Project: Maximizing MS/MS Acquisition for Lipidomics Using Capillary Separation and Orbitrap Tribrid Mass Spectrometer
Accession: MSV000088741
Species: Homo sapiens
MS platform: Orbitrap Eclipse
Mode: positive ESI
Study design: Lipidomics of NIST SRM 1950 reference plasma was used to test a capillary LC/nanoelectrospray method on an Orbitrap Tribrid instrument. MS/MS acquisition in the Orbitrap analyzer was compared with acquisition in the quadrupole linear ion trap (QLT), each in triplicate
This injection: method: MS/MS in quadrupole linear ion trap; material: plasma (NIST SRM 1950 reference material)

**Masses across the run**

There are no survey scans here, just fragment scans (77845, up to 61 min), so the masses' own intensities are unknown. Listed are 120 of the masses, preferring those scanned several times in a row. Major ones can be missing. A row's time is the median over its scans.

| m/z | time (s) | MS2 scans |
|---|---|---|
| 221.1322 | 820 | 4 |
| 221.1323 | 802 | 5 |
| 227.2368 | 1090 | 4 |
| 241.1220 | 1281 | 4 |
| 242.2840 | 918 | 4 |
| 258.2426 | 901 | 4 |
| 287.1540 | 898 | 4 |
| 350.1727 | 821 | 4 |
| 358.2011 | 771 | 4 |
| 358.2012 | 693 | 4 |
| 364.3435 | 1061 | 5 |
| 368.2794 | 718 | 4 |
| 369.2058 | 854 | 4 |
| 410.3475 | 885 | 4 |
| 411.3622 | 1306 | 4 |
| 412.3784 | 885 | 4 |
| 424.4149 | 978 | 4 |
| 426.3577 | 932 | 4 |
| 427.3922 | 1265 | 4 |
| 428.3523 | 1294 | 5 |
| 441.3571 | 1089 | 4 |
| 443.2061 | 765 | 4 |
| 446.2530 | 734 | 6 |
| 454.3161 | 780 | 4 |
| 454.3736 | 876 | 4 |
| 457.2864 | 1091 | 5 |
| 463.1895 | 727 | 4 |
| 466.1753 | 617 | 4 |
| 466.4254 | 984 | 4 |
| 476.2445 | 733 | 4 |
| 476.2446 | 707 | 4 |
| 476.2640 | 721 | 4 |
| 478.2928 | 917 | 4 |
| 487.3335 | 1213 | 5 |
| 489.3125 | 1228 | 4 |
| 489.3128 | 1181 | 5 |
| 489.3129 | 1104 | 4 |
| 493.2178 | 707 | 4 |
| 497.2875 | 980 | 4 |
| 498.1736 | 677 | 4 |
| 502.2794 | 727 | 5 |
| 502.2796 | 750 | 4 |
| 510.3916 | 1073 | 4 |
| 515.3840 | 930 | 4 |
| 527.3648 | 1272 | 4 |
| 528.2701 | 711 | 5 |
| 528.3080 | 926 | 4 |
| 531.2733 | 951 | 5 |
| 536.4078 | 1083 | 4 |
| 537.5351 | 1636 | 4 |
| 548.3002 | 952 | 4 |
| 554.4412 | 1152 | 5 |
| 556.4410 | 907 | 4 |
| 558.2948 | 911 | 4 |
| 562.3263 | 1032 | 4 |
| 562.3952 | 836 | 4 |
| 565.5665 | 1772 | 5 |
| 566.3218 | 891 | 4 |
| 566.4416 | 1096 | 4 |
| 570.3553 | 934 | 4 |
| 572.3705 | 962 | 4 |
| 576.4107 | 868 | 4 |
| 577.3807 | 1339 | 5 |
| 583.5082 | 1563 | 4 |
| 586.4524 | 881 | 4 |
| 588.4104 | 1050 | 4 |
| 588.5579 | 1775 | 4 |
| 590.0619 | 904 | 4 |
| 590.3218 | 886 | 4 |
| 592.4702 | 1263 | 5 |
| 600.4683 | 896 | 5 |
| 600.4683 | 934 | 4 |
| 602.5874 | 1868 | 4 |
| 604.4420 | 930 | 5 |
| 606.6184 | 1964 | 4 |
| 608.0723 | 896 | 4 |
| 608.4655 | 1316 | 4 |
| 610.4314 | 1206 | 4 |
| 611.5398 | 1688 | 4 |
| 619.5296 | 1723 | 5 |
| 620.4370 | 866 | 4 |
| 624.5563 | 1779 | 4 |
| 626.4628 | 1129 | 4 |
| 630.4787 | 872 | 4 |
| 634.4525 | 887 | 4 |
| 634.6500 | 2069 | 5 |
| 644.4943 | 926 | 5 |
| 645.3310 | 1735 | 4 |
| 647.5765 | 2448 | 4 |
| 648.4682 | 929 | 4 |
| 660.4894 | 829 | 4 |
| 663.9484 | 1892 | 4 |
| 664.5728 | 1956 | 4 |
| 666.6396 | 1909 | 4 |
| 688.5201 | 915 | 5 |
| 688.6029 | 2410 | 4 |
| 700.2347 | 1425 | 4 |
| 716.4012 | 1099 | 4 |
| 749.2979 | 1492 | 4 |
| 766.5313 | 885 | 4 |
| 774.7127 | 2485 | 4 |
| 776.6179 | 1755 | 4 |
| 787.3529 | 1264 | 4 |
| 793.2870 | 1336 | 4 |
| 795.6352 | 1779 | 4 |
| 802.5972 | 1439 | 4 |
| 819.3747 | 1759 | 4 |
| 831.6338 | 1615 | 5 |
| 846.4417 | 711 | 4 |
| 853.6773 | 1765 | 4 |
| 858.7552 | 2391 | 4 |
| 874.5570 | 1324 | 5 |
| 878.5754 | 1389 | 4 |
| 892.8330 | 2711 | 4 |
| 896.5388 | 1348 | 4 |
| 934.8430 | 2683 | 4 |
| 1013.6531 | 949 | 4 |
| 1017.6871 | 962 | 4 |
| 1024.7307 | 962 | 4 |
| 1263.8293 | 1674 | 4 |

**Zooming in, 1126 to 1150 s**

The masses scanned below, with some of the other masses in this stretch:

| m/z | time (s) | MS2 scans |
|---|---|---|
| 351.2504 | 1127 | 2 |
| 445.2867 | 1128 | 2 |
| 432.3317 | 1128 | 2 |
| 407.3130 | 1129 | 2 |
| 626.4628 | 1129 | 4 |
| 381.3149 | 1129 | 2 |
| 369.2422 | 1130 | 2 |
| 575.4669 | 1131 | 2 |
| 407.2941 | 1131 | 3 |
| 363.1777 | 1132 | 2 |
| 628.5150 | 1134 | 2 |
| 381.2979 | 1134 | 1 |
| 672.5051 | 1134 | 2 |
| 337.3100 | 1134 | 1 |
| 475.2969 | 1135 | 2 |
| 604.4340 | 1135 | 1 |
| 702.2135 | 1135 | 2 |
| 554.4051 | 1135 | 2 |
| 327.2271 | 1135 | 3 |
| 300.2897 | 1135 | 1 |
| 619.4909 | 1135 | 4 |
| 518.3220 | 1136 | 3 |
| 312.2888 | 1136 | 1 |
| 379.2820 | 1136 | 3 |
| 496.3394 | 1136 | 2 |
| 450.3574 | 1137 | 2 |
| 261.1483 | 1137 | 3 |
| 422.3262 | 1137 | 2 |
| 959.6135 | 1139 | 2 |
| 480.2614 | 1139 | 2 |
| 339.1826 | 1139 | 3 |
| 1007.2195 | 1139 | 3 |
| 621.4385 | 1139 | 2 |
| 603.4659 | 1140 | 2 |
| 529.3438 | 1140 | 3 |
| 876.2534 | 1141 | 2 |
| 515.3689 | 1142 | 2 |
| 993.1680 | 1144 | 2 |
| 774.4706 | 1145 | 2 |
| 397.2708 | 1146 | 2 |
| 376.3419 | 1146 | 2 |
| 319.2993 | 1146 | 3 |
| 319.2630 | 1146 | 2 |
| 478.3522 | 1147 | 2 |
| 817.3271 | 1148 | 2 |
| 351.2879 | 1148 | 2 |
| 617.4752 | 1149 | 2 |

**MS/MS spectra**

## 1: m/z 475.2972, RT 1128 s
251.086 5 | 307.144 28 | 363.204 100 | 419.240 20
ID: The ion is C28H44O4P+. This scan alone may not settle the call. Much of the strong signal is not assigned to this ion.

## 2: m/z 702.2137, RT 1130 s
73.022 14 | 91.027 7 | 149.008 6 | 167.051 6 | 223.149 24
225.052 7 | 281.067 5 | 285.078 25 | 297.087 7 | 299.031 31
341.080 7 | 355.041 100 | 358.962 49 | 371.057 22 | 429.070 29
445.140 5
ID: Reads as siloxane background ion. This scan alone may not settle the call.

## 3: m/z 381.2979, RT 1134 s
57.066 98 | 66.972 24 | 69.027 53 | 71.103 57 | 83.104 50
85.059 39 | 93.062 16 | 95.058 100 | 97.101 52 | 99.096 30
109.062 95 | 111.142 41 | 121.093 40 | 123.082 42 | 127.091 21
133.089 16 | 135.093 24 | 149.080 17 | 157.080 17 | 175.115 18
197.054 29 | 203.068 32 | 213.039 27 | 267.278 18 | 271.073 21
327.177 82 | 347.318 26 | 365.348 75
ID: Tentative composition C21H42NaO4+. This scan alone may not settle the call. Much of the strong signal is not assigned to this ion.

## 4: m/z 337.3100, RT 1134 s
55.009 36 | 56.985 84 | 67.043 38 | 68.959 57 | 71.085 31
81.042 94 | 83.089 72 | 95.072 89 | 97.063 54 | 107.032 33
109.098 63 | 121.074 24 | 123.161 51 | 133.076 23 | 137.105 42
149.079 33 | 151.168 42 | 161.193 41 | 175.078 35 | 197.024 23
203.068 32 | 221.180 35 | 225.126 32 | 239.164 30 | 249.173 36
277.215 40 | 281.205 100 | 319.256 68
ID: No annotation.

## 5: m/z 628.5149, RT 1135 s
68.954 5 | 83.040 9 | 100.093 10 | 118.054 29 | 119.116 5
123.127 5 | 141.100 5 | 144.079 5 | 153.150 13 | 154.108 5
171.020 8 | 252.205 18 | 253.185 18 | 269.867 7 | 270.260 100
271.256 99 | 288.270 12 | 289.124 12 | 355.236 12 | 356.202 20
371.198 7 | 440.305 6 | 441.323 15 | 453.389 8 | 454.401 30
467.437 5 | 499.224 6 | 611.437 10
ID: The ion is C36H70NO7+. This scan alone may not settle the call. Much of the strong signal is not assigned to this ion.

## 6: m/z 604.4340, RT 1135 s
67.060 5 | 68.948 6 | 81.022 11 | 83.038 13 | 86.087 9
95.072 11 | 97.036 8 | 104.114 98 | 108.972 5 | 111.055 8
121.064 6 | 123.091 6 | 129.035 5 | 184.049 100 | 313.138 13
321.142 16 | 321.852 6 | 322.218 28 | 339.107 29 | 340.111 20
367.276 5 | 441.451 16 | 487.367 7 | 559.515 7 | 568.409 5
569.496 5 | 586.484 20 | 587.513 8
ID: The ion is C32H63NO7P+. This scan alone may not settle the call.

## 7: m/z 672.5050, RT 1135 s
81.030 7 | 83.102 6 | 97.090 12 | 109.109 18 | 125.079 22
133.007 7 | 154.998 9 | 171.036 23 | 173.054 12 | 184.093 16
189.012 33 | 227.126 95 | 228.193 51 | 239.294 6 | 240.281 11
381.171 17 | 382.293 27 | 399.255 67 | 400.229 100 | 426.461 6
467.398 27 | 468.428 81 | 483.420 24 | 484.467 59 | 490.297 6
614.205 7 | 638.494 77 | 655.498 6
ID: Tentative composition C37H70NO9+. This scan alone may not settle the call.

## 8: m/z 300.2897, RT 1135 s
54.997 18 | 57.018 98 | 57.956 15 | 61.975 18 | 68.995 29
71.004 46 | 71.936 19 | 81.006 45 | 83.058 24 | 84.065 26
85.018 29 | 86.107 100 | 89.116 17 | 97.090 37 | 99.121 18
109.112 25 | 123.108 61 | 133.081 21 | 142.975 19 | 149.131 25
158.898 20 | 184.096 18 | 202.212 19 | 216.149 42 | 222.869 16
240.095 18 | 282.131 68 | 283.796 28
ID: Tentative composition C18H38NO2+. Much of the strong signal is not assigned to this ion.

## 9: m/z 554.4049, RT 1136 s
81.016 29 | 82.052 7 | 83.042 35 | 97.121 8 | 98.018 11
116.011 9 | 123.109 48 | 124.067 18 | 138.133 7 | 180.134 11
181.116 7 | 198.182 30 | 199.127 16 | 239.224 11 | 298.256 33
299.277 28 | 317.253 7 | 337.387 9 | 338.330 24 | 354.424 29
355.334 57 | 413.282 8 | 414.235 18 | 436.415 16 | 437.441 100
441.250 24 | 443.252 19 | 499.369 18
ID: The ion is C31H56NO7+. This scan alone may not settle the call. Much of the strong signal is not assigned to this ion.

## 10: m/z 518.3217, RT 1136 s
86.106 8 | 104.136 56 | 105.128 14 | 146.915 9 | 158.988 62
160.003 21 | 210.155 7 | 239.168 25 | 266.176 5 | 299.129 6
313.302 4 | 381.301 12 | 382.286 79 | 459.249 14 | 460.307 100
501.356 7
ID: Tentative composition C24H50NNaO7P+. This scan alone may not settle the call.

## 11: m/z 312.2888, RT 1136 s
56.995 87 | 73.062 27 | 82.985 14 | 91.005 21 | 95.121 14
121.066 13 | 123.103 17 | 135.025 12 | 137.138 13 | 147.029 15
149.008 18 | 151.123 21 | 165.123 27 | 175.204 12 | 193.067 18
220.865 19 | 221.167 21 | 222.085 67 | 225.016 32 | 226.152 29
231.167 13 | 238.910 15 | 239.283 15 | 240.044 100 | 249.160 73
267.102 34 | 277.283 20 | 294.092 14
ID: Unknown.

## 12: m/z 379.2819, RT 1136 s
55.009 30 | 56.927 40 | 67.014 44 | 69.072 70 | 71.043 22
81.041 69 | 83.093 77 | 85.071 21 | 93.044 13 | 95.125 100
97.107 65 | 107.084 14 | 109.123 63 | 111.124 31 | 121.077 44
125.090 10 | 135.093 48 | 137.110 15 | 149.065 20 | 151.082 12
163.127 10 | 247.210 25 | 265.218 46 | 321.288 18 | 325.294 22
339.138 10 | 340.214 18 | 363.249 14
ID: Tentative composition C21H40NaO4+. Another ion of the same compound would help confirm this. Much of the strong signal is not assigned to this ion.

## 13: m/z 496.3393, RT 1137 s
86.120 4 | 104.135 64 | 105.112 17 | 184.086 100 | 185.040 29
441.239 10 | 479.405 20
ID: Tentative composition C24H51NO7P+. This scan alone may not settle the call.

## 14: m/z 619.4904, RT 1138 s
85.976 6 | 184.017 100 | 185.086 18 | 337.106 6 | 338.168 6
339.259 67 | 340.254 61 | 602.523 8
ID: Tentative composition C36H68NaO6+. This scan alone may not settle the call. Much of the strong signal is not assigned to this ion.

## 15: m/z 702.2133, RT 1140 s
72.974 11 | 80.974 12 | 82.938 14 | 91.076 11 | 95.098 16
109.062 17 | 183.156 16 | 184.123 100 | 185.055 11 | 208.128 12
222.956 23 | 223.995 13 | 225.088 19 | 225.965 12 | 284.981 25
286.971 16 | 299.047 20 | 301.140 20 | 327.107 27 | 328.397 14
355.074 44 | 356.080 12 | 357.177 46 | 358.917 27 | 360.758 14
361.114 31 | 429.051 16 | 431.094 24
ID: Reads as siloxane background ion. This scan alone may not settle the call.

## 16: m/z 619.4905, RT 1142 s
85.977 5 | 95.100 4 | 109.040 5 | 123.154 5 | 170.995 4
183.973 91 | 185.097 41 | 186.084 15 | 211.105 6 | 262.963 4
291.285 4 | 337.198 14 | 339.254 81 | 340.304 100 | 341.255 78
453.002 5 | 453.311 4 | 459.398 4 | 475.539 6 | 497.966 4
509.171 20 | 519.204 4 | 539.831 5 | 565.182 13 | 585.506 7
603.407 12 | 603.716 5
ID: Tentative composition C36H68NaO6+. This scan alone may not settle the call. Much of the strong signal is not assigned to this ion.

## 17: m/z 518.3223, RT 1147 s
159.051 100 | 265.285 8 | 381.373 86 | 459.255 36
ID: Tentative composition C24H50NNaO7P+. This scan alone may not settle the call.

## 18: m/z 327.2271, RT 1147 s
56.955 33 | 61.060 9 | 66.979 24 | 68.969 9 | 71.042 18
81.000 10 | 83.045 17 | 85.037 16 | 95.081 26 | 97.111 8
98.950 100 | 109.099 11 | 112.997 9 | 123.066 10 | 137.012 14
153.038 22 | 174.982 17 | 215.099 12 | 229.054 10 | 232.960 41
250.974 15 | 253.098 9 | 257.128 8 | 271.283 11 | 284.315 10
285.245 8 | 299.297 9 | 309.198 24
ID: Unassigned.

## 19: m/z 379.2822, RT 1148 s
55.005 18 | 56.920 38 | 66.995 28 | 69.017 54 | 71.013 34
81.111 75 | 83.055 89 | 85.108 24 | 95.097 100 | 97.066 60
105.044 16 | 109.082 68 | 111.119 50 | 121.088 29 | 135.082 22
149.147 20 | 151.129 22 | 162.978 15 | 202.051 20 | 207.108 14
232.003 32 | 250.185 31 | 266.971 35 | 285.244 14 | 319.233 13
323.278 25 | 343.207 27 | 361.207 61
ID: Unassigned.

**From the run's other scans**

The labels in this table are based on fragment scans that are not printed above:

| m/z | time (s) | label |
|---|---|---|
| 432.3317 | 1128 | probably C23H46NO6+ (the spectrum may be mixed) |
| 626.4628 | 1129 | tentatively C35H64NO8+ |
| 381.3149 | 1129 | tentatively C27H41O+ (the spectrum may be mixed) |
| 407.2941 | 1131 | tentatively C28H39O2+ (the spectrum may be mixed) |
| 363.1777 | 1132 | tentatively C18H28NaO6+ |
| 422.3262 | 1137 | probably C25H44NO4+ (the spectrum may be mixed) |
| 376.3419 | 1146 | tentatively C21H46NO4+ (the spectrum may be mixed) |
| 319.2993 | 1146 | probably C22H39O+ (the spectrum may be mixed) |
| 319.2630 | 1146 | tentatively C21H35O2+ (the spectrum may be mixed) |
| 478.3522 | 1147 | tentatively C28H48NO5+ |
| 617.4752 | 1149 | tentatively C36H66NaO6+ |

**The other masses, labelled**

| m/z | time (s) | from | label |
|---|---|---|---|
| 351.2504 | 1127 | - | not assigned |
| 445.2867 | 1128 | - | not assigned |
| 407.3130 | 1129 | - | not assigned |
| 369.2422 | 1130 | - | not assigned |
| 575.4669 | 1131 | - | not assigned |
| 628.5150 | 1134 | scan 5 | probably C36H70NO7+ (the spectrum may be mixed) |
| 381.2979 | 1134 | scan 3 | tentatively C21H42NaO4+ (the spectrum may be mixed) |
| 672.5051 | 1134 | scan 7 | tentatively C37H70NO9+ |
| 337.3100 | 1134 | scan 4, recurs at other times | not assigned (perhaps background, or a peak's tail) |
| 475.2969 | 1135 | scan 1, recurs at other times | probably C28H44O4P+ (the spectrum may be mixed) (perhaps background, or a peak's tail) |
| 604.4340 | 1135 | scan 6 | probably C32H63NO7P+ |
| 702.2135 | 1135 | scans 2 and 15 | probably a siloxane background ion |
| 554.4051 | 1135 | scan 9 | probably C31H56NO7+ (the spectrum may be mixed) |
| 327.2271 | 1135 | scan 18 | not assigned |
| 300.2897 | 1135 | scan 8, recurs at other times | tentatively C18H38NO2+ (the spectrum may be mixed) (perhaps background, or a peak's tail) |
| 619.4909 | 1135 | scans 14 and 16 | tentatively C36H68NaO6+ (the spectrum may be mixed) |
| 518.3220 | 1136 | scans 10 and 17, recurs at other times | tentatively C24H50NNaO7P+ (perhaps background, or a peak's tail) |
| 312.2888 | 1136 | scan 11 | not assigned |
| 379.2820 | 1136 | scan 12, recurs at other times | tentatively C21H40NaO4+ (the spectrum may be mixed) (perhaps background, or a peak's tail) |
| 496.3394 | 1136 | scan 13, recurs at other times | tentatively C24H51NO7P+ (perhaps background, or a peak's tail) |
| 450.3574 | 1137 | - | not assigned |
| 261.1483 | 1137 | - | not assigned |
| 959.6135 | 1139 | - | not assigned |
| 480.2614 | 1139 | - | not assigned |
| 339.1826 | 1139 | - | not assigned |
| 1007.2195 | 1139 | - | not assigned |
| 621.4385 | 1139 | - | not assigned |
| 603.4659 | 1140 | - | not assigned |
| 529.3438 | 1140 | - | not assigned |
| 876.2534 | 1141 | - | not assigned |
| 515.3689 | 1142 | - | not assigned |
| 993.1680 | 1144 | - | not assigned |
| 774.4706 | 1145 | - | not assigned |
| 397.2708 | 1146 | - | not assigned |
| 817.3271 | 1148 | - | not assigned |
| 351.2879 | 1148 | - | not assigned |